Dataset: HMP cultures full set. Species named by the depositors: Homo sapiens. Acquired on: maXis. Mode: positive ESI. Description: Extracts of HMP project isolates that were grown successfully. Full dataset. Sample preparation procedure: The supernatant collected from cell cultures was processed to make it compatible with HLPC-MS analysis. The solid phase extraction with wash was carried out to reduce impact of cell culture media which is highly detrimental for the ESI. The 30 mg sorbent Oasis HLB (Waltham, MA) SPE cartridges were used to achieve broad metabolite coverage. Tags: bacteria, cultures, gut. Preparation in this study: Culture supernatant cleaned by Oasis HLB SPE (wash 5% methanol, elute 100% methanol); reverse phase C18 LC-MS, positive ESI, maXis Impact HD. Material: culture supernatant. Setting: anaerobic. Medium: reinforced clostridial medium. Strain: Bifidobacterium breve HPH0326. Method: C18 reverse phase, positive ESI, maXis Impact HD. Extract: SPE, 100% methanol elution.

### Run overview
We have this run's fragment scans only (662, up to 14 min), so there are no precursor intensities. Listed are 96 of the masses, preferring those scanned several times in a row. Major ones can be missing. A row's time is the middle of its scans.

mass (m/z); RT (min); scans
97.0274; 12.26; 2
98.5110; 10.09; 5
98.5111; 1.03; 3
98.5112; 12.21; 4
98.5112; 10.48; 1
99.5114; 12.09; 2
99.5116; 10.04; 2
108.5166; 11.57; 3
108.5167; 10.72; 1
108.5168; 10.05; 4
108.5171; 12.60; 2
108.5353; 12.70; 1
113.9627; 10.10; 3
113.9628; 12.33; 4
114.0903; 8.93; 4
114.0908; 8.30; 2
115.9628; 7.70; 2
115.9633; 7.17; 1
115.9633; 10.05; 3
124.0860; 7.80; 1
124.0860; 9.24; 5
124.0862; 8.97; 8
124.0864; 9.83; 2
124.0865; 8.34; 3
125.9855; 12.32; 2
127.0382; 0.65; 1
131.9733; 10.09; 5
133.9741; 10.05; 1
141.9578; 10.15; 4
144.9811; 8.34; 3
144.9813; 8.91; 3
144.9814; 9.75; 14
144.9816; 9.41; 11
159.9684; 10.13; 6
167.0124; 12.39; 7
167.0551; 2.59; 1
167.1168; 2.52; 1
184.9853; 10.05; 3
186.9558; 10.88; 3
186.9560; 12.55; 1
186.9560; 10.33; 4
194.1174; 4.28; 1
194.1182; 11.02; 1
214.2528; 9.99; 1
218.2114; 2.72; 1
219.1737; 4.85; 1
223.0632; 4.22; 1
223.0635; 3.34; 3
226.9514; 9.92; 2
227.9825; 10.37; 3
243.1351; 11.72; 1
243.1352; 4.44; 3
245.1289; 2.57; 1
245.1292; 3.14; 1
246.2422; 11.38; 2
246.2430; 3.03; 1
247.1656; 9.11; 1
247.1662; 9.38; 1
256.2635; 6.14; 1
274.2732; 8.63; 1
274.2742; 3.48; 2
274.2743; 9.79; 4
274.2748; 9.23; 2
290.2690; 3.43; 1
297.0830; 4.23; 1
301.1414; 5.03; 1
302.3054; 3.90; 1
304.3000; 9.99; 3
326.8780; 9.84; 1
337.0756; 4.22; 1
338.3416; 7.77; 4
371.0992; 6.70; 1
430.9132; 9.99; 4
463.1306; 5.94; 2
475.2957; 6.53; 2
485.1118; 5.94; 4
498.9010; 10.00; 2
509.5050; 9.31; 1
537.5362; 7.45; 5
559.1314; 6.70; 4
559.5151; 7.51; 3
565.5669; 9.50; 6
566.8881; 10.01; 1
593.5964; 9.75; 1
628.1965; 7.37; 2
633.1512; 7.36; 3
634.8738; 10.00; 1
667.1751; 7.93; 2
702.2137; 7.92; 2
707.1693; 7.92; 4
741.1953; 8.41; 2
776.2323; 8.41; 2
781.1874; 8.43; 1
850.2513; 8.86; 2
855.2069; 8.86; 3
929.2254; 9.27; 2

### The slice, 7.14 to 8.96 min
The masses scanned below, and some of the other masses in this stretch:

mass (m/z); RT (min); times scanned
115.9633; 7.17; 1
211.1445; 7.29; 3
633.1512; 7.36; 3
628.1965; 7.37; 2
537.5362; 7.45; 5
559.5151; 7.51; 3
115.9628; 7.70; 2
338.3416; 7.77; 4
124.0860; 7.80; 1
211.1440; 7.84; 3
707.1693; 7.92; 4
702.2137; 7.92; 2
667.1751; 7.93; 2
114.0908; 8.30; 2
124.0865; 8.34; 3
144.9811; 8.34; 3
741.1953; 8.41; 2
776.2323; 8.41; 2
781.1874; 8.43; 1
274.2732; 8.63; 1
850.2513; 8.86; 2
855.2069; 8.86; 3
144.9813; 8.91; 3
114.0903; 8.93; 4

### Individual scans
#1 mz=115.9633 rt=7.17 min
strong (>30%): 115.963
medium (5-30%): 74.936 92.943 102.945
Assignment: Likely inorganic or metal-containing ion. This scan alone may not settle the call. Confidence 0.69.

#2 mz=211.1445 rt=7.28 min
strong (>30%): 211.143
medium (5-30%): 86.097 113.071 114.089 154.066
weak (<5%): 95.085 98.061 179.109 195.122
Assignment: C11H19N2O2+; most likely C11H18N2O2 as [M+H]+. No structure assigned.

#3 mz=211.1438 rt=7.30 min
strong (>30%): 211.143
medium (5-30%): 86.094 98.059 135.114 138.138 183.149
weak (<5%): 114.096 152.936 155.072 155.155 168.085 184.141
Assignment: C11H19N2O2+; most likely C11H18N2O2 as [M+H]+. No structure assigned.

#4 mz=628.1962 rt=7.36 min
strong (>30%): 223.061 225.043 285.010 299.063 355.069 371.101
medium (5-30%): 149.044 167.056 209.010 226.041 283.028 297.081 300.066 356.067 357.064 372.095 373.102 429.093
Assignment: Likely siloxane background ion. This scan alone may not settle the call. Confidence 0.93.

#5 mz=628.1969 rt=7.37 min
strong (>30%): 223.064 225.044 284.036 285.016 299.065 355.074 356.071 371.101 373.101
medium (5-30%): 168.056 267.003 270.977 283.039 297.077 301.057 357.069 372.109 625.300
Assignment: Likely siloxane background ion. This scan alone may not settle the call. Confidence 0.93.

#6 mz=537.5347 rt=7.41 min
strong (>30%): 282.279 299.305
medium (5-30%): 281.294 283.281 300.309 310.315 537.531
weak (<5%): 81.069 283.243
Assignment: [M+H]+ of C34H68N2O2; a weak lead is N-[2-(hexadecanoylamino)ethyl]hexadecanamide, CCCCCCCCCCCCCCCC(=O)NCCNC(=O)CCCCCCCCCCCCCCC or something close to it. Confidence 0.66. Class: Fatty Acyls.
Peak assignments:
537.531: C34H69N2O2+ precursor
299.305: C18H39N2O+
283.243: C21H31+
282.279: C18H36NO+
281.294: C18H37N2+
81.069: C6H9+

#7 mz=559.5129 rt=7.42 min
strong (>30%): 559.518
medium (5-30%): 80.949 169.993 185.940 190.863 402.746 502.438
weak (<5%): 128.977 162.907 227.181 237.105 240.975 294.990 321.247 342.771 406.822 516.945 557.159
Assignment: Elutes with scan 6, and the two masses fit one molecule, C34H68N2O2, as [M+H]+ there and [M+Na]+ here. That would make the ion C34H68N2NaO2+.

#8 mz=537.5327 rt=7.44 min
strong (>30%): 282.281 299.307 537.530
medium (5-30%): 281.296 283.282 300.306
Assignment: Best ion formula, uncertain: C34H69N2O2+. This scan alone may not settle the call. Confidence 0.62.
Structure candidates for C34H68N2O2 [M+H]+, most likely first:
N-[2-(hexadecanoylamino)ethyl]hexadecanamide, CCCCCCCCCCCCCCCC(=O)NCCNC(=O)CCCCCCCCCCCCCCC, p=0.35
something else, p=0.65
Peak assignments:
537.530: C34H69N2O2+ precursor
299.307: C18H39N2O+
282.281: C18H36NO+
281.296: C18H37N2+

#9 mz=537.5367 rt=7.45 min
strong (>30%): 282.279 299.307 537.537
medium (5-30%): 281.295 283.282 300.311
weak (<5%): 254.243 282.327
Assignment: [M+H]+ of C34H68N2O2; a weak lead is N-[2-(hexadecanoylamino)ethyl]hexadecanamide, CCCCCCCCCCCCCCCC(=O)NCCNC(=O)CCCCCCCCCCCCCCC or something close to it. Confidence 0.66. Class: Fatty Acyls.
Peak assignments:
537.537: C34H69N2O2+ precursor
299.307: C18H39N2O+
282.279: C18H36NO+
281.295: C18H37N2+

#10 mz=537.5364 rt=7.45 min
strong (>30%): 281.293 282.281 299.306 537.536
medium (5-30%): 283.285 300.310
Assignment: Composition C34H69N2O2+; not identified further. This scan alone may not settle the call.

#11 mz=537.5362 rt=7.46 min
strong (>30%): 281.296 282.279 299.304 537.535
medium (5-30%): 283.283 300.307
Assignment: [M+H]+ of C34H68N2O2; a weak lead is N-[2-(hexadecanoylamino)ethyl]hexadecanamide, CCCCCCCCCCCCCCCC(=O)NCCNC(=O)CCCCCCCCCCCCCCC or something close to it. Confidence 0.66. Class: Fatty Acyls.
Peak assignments:
537.535: C34H69N2O2+ precursor
299.304: C18H39N2O+
282.279: C18H36NO+
281.296: C18H37N2+

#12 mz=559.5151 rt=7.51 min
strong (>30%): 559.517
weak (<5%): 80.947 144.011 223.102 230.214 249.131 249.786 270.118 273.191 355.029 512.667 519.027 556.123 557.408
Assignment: Elutes with scan 6, and the two masses fit one molecule, C34H68N2O2, as [M+H]+ there and [M+Na]+ here. The ion is then C34H68N2NaO2+.

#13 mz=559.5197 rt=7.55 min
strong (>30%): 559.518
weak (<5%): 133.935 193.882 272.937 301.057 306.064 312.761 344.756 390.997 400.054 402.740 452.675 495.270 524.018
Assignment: Appears at about the same time as scan 6, and together they fit one molecule, C34H68N2O2, as [M+H]+ there and [M+Na]+ here. The ion is then C34H68N2NaO2+.

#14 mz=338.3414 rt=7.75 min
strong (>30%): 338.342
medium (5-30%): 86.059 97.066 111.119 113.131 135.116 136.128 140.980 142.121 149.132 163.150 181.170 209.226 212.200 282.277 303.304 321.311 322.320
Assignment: Composition C22H44NO+; not identified further. This scan alone may not settle the call.

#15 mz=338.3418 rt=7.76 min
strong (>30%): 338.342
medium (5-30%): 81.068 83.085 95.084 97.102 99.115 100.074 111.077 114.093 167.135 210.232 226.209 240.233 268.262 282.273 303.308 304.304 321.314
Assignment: Tentatively the lipid FA 22:1 amide (C22H43NO, [M+H]+).

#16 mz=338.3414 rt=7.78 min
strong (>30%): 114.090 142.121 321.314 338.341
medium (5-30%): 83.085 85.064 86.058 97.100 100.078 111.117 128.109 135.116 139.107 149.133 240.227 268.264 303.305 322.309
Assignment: Composition C22H44NO+; not identified further.

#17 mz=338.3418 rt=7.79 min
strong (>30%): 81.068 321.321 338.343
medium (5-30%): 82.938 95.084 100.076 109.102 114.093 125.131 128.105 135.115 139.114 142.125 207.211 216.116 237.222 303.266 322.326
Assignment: Best ion formula, uncertain: C22H44NO+. Some main peaks are unassigned, so the spectrum may be mixed.

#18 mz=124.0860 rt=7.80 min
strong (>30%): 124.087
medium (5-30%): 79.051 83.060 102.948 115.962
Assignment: Best ion formula, uncertain: C6H10N3+. This scan alone may not settle the call.

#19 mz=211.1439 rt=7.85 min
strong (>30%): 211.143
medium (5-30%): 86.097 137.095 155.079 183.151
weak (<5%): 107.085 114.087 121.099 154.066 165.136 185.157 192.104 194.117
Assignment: C11H19N2O2+; most likely C11H18N2O2 as [M+H]+. No structure assigned.

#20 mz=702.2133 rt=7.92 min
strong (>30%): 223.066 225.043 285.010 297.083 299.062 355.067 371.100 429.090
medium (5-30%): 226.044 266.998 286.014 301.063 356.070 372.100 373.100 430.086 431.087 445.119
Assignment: Likely siloxane background ion. Confidence 0.95.

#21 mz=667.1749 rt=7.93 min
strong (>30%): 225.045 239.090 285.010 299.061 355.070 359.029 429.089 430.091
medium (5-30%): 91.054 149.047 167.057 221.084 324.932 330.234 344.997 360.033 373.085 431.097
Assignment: Likely siloxane background ion. This scan alone may not settle the call. Confidence 0.93.

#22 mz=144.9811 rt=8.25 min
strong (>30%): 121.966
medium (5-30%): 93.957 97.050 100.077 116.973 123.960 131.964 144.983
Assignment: Likely inorganic or metal-containing ion. Confidence 0.80.

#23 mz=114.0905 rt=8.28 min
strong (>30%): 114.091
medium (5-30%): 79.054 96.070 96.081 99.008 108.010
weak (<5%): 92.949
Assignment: Composition C6H12NO+; not identified further. This scan alone may not settle the call.

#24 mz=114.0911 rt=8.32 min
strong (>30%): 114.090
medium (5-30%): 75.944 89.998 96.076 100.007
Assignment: Composition C6H12NO+; not identified further.

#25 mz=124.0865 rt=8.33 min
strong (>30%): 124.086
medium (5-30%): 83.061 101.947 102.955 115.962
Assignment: Best ion formula, uncertain: C6H10N3+. This scan alone may not settle the call.

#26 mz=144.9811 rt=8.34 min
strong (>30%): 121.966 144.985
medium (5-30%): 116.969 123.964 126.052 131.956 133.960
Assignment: Likely inorganic or metal-containing ion. Confidence 0.80.

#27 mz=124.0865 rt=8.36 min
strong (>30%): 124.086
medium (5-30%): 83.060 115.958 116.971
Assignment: Best ion formula, uncertain: C6H10N3+. This scan alone may not settle the call. Confidence 0.86.
Peak assignments:
124.086: C6H10N3+ precursor
83.060: C4H7N2+

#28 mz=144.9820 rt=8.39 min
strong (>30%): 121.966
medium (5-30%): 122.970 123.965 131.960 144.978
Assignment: Likely inorganic or metal-containing ion. Confidence 0.80.

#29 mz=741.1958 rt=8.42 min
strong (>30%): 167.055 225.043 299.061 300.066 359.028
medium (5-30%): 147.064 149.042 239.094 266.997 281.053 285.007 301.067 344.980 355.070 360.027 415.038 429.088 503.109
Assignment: Likely siloxane background ion. This scan alone may not settle the call. Confidence 0.93.

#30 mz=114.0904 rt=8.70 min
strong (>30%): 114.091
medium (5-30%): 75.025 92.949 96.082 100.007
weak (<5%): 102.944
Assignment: Best ion formula, uncertain: C6H12NO+. This scan alone may not settle the call.

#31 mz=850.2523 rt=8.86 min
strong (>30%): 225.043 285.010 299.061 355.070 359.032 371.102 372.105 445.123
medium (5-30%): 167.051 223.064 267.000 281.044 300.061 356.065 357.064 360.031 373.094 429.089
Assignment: Likely siloxane background ion. Confidence 0.95.

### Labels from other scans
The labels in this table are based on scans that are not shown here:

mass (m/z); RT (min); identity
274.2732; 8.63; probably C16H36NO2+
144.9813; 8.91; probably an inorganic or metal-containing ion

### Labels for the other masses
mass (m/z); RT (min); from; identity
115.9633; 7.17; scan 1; probably an inorganic or metal-containing ion
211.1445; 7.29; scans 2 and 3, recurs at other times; probably C11H18N2O2 [M+H]+ (perhaps background, or a peak's tail)
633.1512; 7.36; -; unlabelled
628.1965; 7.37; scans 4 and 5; probably a siloxane background ion
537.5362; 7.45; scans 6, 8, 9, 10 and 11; tentatively N-[2-(hexadecanoylamino)ethyl]hexadecanamide or an isomer, C34H68N2O2 [M+H]+, usually a lab contaminant
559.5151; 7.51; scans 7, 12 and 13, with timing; probably [M+Na]+ of the molecule that gives 537.5362 (tentatively N-[2-(hexadecanoylamino)ethyl]hexadecanamide or an isomer), usually a lab contaminant
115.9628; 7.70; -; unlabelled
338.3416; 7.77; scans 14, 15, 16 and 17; tentatively FA 22:1 amide, C22H43NO [M+H]+, usually a lab contaminant
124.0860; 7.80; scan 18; tentatively C6H10N3+
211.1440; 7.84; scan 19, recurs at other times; probably C11H18N2O2 [M+H]+ (perhaps background, or a peak's tail)
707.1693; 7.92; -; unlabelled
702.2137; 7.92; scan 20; probably a siloxane background ion
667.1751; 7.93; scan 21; probably a siloxane background ion
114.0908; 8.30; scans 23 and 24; probably C6H12NO+
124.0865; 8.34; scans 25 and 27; tentatively C6H10N3+
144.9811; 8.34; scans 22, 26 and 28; probably an inorganic or metal-containing ion
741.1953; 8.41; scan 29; probably a siloxane background ion
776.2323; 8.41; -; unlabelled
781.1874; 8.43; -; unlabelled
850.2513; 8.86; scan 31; probably a siloxane background ion
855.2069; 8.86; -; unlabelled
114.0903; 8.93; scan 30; tentatively C6H12NO+

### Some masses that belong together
- At 7.45 min, 2 masses probably come from one molecule, tentatively N-[2-(hexadecanoylamino)ethyl]hexadecanamide or an isomer (C34H68N2O2), usually a lab contaminant: 537.5362 [M+H]+ and 559.5151 [M+Na]+.